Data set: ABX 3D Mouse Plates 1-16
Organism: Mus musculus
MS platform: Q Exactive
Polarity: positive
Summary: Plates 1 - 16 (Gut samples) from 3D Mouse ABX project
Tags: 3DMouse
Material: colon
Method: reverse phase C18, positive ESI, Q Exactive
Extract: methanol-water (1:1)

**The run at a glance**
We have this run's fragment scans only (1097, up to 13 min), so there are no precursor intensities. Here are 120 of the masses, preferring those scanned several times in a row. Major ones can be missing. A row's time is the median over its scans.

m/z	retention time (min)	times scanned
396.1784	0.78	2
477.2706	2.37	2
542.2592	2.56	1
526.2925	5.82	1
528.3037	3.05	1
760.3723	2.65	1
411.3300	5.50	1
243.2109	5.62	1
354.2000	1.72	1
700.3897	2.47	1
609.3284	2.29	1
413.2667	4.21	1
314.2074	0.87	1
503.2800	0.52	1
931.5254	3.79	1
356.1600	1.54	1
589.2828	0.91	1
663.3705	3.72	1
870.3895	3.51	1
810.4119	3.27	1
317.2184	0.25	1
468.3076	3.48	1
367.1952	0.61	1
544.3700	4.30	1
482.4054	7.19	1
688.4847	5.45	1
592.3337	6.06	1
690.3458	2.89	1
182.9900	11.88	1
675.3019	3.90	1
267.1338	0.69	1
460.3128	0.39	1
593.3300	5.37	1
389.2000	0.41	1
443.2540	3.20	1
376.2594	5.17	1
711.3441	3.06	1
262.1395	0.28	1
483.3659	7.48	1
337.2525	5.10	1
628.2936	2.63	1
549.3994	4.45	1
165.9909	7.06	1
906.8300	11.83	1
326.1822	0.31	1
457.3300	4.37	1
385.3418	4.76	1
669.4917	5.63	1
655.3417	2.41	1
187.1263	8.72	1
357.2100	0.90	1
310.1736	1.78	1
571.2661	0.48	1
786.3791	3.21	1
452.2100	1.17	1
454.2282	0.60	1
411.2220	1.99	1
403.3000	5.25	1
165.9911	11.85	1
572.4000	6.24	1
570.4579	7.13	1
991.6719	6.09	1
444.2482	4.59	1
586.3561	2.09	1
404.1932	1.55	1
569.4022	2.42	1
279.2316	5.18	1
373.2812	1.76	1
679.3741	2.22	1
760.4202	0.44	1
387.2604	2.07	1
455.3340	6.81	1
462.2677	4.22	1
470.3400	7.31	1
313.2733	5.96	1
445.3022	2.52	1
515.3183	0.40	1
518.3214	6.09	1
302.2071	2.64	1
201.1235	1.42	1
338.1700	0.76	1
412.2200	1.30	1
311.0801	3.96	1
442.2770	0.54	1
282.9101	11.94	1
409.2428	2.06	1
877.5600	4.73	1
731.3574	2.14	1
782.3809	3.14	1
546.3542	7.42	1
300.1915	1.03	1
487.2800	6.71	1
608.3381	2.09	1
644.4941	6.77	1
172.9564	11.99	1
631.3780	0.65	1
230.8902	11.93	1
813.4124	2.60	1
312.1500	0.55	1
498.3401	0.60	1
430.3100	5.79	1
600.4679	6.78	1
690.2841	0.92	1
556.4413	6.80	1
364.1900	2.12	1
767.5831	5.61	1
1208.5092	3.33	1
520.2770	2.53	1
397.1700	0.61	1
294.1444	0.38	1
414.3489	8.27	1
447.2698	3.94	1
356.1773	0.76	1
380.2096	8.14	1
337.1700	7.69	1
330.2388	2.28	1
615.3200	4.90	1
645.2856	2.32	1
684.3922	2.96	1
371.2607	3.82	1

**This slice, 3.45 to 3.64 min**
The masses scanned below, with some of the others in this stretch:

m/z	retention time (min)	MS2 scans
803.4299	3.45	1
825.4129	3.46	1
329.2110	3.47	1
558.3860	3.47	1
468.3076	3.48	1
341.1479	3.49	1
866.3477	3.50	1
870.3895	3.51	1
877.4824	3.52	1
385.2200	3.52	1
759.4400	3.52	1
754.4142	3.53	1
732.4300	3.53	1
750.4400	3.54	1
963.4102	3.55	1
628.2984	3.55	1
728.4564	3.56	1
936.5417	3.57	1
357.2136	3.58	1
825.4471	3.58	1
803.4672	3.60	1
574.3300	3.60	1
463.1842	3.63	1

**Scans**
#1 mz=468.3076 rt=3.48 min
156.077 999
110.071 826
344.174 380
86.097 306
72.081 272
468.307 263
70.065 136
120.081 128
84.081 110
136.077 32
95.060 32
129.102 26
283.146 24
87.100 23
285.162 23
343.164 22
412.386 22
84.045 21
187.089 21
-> Best ion formula, uncertain: C24H42N3O6+. A better scan would help confirm this. (p = 0.73).
Annotated peaks:
- 70.065 = C4H8N+
- 72.081 = C4H10N+
- 84.081 = C5H10N+
- 86.097 = C5H12N+
- 110.071 = C5H8N3+
- 120.081 = C8H10N+
- 156.077 = C6H10N3O2+
- 468.307 = C24H42N3O6+ (precursor)

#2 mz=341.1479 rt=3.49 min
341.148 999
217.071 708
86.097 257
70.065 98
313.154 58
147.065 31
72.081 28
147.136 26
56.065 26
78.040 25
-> Best ion formula, uncertain: C17H22N2NaO4+. A better scan would help confirm this. (p = 0.74).
Annotated peaks:
- 70.065 = C4H8N+
- 86.097 = C5H12N+
- 147.065 = C6H11O4+
- 217.071 = C10H12NNaO3+•
- 313.154 = C16H22N2NaO3+ (CO lost)
- 341.148 = C17H22N2NaO4+ (precursor)

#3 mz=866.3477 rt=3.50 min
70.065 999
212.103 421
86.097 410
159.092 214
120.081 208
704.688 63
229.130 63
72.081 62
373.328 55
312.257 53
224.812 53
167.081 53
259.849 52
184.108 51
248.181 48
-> Small ions: 159.092 C10H11N2+, 120.081 C8H10N+, 86.097 C5H12N+, 72.081 C4H10N+, 70.065 C4H8N+. Commonly read as 159.092 (tryptophan immonium), 120.081 (phenylalanine immonium), 86.097 (leucine or isoleucine immonium), though other structures fit. No formula scored well. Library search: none.

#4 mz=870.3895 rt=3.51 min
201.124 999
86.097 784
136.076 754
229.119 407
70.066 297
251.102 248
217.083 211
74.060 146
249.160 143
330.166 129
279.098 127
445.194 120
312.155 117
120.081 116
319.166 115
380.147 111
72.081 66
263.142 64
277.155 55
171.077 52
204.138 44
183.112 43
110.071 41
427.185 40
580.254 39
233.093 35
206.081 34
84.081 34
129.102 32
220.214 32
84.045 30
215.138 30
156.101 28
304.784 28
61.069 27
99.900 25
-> Best ion formula, uncertain: C38H60N7O14S+. (p = 0.65).
Annotated peaks:
- 70.066 = C4H8N+
- 72.081 = C4H10N+
- 74.060 = C3H8NO+
- 86.097 = C5H12N+
- 110.071 = C5H8N3+
- 120.081 = C8H10N+
- 136.076 = C8H10NO+
- 171.077 = C7H11N2O3+
- 183.112 = C9H15N2O2+
- 201.124 = C9H17N2O3+
- 204.138 = C13H18NO+
- 229.119 = C10H17N2O4+
- 249.160 = C14H21N2O2+
- 277.155 = C15H21N2O3+
- 279.098 = C13H15N2O5+
- 330.166 = C14H24N3O6+

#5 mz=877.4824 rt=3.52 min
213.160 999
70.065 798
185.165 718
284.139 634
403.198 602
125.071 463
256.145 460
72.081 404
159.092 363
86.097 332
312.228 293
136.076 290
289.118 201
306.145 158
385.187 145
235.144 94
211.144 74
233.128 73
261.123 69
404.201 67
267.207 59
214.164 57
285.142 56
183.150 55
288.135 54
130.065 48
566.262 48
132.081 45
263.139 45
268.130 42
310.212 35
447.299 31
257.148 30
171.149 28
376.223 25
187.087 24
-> Likely Spinorphin, CC(C)CC(N)C(=O)NC(C(=O)NC(C(=O)NC(Cc1ccc(O)cc1)C(=O)N1CCCC1C(=O)NC(Cc1c[nH]c2ccccc12)C(=O)NC(C(=O)O)C(C)O)C(C)C)C(C)C or a close isomer (C45H64N8O10, [M+H]+). (p = 0.72). Class: Polypeptides.
Annotated peaks:
- 70.065 = C4H8N+
- 72.081 = C4H10N+
- 86.097 = C5H12N+
- 125.071 = C6H9N2O+
- 130.065 = C9H8N+
- 132.081 = C9H10N+
- 136.076 = C8H10NO+
- 159.092 = C10H11N2+
- 183.150 = C10H19N2O+
- 185.165 = C10H21N2O+
- 211.144 = C11H19N2O2+
- 213.160 = C11H21N2O2+
- 233.128 = C13H17N2O2+
- 235.144 = C13H19N2O2+
- 256.145 = C15H18N3O+
- 261.123 = C14H17N2O3+
- 263.139 = C14H19N2O3+
- 267.207 = C15H27N2O2+
- 284.139 = C16H18N3O2+
- 288.135 = C15H18N3O3+
- 289.118 = C15H17N2O4+
- 306.145 = C15H20N3O4+
- 312.228 = C16H30N3O3+
- 566.262 = C29H36N5O7+

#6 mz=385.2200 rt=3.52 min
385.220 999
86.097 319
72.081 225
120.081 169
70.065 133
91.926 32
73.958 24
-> Small ions: 120.081 C8H10N+, 86.097 C5H12N+, 72.081 C4H10N+, 70.065 C4H8N+. Commonly read as 120.081 (phenylalanine immonium), 86.097 (leucine or isoleucine immonium), 70.065 (proline immonium), though other structures fit. No formula scored well. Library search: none.

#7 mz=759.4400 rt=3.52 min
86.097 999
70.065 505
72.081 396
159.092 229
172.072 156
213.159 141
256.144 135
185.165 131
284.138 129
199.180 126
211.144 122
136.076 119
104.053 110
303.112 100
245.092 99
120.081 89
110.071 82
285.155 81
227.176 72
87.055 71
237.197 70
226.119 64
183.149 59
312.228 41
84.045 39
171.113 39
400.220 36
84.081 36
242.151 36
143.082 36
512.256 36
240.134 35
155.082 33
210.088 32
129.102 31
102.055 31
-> Small ions: 172.072 C6H10N3O3+, 159.092 C10H11N2+, 136.076 C8H10NO+, 120.081 C8H10N+, 110.071 C5H8N3+, 87.055 C3H7N2O+, 86.097 C5H12N+, 72.081 C4H10N+, 70.065 C4H8N+. Commonly read as 159.092 (tryptophan immonium), 86.097 (leucine or isoleucine immonium), 70.065 (proline immonium), though other structures fit. No formula scored well. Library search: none.

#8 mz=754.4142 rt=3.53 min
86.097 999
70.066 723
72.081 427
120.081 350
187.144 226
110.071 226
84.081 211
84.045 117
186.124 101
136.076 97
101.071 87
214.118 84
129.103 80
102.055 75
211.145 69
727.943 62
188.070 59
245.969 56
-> Best ion formula, uncertain: C36H57N7NaO9+. This ion alone may not settle the call. (p = 0.69).
Annotated peaks:
- 70.066 = C4H8N+
- 72.081 = C4H10N+
- 84.045 = C4H6NO+
- 84.081 = C5H10N+
- 86.097 = C5H12N+
- 101.071 = C4H9N2O+
- 102.055 = C4H8NO2+
- 110.071 = C5H8N3+
- 120.081 = C8H10N+
- 129.103 = C6H13N2O+
- 136.076 = C8H10NO+
- 186.124 = C8H16N3O2+
- 187.144 = C9H19N2O2+
- 188.070 = C11H10NO2+
- 214.118 = C9H16N3O3+

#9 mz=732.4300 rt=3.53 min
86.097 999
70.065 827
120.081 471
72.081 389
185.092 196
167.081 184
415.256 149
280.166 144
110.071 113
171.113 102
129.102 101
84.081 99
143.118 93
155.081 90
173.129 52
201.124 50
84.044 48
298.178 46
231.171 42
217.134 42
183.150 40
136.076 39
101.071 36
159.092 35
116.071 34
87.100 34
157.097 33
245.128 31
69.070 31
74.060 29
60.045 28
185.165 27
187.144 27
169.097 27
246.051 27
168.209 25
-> Likely formula C36H57N7O9 ([M+H]+, ion C36H58N7O9+). A better scan would help confirm this. (p = 0.88).
Annotated peaks:
- 70.065 = C4H8N+
- 72.081 = C4H10N+
- 84.044 = C4H6NO+
- 84.081 = C5H10N+
- 86.097 = C5H12N+
- 110.071 = C5H8N3+
- 120.081 = C8H10N+
- 129.102 = C6H13N2O+
- 143.118 = C7H15N2O+
- 155.081 = C7H11N2O2+
- 167.081 = C8H11N2O2+
- 171.113 = C8H15N2O2+
- 173.129 = C8H17N2O2+
- 185.092 = C8H13N2O3+
- 201.124 = C9H17N2O3+
- 217.134 = C13H17N2O+
- 231.171 = C11H23N2O3+
- 280.166 = C14H22N3O3+
- 415.256 = C19H35N4O6+

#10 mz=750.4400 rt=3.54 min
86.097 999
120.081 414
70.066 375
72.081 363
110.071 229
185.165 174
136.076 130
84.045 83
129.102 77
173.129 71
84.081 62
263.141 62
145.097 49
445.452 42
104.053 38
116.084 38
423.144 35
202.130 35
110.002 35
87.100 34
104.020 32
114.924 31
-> Best ion formula, uncertain: C36H60N7O10+. This ion alone may not settle the call. (p = 0.53).
Annotated peaks:
- 70.066 = C4H8N+
- 72.081 = C4H10N+
- 84.045 = C4H6NO+
- 84.081 = C5H10N+
- 86.097 = C5H12N+
- 110.071 = C5H8N3+
- 120.081 = C8H10N+
- 129.102 = C6H13N2O+
- 136.076 = C8H10NO+
- 145.097 = C6H13N2O2+
- 173.129 = C8H17N2O2+
- 185.165 = C10H21N2O+
- 445.452 = C30H57N2+

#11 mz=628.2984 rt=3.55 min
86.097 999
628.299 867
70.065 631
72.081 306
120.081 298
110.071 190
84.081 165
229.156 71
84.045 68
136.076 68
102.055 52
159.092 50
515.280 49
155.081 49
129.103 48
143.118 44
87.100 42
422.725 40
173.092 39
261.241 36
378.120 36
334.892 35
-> Small ions: 159.092 C10H11N2+, 136.076 C8H10NO+, 120.081 C8H10N+, 110.071 C5H8N3+, 102.055 C4H8NO2+, 86.097 C5H12N+, 84.081 C5H10N+, 84.045 C4H6NO+, 72.081 C4H10N+, 70.065 C4H8N+. Commonly read as 120.081 (phenylalanine immonium), 110.071 (histidine immonium), 86.097 (leucine or isoleucine immonium), though other structures fit. No formula scored well. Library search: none.

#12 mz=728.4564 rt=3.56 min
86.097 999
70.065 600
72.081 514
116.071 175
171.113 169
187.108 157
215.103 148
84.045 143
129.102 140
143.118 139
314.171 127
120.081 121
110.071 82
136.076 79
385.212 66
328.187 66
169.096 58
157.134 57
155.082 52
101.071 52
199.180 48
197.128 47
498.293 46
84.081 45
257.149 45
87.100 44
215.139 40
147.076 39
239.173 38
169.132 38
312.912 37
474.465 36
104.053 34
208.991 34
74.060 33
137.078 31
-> Small ions: 171.113 C8H15N2O2+, 157.134 C8H17N2O+, 155.082 C7H11N2O2+, 143.118 C7H15N2O+, 136.076 C8H10NO+, 129.102 C6H13N2O+, 120.081 C8H10N+, 116.071 C5H10NO2+, 110.071 C5H8N3+, 101.071 C4H9N2O+, 86.097 C5H12N+, 84.045 C4H6NO+, 72.081 C4H10N+, 70.065 C4H8N+. Commonly read as 86.097 (leucine or isoleucine immonium), 70.065 (proline immonium), though other structures fit. No formula scored well. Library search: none.

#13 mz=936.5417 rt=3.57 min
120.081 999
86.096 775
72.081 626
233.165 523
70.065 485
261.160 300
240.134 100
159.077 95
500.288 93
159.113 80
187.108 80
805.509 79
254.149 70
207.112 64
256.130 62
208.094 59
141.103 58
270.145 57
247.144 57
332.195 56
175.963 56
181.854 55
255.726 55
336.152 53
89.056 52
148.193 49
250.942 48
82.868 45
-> Best ion formula, uncertain: C44H74N9O13+. This ion alone may not settle the call. (p = 0.54).
Annotated peaks:
- 70.065 = C4H8N+
- 72.081 = C4H10N+
- 86.096 = C5H12N+
- 120.081 = C8H10N+
- 141.103 = C7H13N2O+
- 159.077 = C6H11N2O3+
- 159.113 = C7H15N2O2+
- 187.108 = C8H15N2O3+
- 207.112 = C11H15N2O2+
- 233.165 = C14H21N2O+
- 240.134 = C11H18N3O3+
- 247.144 = C14H19N2O2+
- 261.160 = C15H21N2O2+
- 270.145 = C12H20N3O4+
- 332.195 = C14H22N9O+
- 805.509 = C41H69N6O10+

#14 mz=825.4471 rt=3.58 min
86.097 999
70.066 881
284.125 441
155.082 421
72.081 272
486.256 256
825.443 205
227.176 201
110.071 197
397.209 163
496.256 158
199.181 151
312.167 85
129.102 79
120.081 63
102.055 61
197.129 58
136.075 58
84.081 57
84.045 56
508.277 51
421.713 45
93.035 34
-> Best ion formula, uncertain: C41H61N8O10+. A better scan would help confirm this. (p = 0.68).
Annotated peaks:
- 70.066 = C4H8N+
- 72.081 = C4H10N+
- 84.045 = C4H6NO+
- 84.081 = C5H10N+
- 86.097 = C5H12N+
- 102.055 = C4H8NO2+
- 110.071 = C5H8N3+
- 120.081 = C8H10N+
- 129.102 = C6H13N2O+
- 136.075 = C8H10NO+
- 155.082 = C7H11N2O2+
- 197.129 = C10H17N2O2+
- 199.181 = C11H23N2O+
- 227.176 = C12H23N2O2+
- 312.167 = C13H22N5O4+
- 486.256 = C21H36N5O8+
- 508.277 = C24H38N5O7+
- 825.443 = C41H61N8O10+ (precursor)

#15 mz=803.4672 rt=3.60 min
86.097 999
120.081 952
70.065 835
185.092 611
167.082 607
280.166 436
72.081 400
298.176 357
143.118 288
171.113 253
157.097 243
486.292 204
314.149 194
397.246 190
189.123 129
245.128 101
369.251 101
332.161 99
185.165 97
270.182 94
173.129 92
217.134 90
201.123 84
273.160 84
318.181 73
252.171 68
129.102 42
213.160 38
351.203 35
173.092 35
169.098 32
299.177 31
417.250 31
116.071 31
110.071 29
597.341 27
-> Best ion formula, uncertain: C39H63N8O10+. (p = 0.59).
Annotated peaks:
- 70.065 = C4H8N+
- 72.081 = C4H10N+
- 86.097 = C5H12N+
- 120.081 = C8H10N+
- 129.102 = C6H13N2O+
- 143.118 = C7H15N2O+
- 157.097 = C7H13N2O2+
- 167.082 = C8H11N2O2+
- 171.113 = C8H15N2O2+
- 173.129 = C8H17N2O2+
- 185.092 = C8H13N2O3+
- 185.165 = C10H21N2O+
- 201.123 = C9H17N2O3+
- 217.134 = C13H17N2O+
- 245.128 = C14H17N2O2+
- 252.171 = C13H22N3O2+
- 270.182 = C13H24N3O3+
- 273.160 = C16H21N2O2+
- 280.166 = C14H22N3O3+
- 298.176 = C14H24N3O4+
- 486.292 = C22H40N5O7+

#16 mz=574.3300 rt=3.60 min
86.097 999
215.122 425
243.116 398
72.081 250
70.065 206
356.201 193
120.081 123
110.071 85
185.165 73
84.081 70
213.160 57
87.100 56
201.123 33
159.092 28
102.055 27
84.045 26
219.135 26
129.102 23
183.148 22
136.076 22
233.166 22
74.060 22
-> Best ion formula, uncertain: C26H48N5O7S+. (p = 0.76).
Annotated peaks:
- 70.065 = C4H8N+
- 72.081 = C4H10N+
- 84.081 = C5H10N+
- 86.097 = C5H12N+
- 110.071 = C5H8N3+
- 120.081 = C8H10N+
- 185.165 = C10H21N2O+
- 213.160 = C11H21N2O2+
- 215.122 = C10H19N2OS+
- 243.116 = C11H19N2O2S+
- 356.201 = C17H30N3O3S+

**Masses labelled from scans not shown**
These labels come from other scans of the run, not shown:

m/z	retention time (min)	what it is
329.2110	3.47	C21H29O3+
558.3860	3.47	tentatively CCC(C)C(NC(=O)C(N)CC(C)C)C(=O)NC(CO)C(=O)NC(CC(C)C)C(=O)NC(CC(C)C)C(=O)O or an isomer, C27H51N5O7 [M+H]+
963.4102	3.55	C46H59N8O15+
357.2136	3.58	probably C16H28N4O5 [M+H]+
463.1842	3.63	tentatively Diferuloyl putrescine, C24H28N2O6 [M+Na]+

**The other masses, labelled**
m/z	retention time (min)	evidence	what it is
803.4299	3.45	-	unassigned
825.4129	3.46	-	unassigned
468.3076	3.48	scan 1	tentatively C24H42N3O6+
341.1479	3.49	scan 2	tentatively C17H22N2NaO4+
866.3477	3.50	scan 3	unassigned
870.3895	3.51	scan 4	tentatively C38H60N7O14S+
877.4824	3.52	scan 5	likely Spinorphin or an isomer, C45H64N8O10 [M+H]+
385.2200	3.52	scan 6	unassigned
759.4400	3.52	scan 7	unassigned
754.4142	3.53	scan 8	tentatively C36H57N7NaO9+
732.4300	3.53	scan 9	probably C36H57N7O9 [M+H]+
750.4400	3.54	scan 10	tentatively C36H60N7O10+
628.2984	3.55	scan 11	unassigned
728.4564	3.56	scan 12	unassigned
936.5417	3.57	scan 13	tentatively C44H74N9O13+
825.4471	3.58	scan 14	tentatively C41H61N8O10+
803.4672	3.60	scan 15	tentatively C39H63N8O10+
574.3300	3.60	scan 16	tentatively C26H48N5O7S+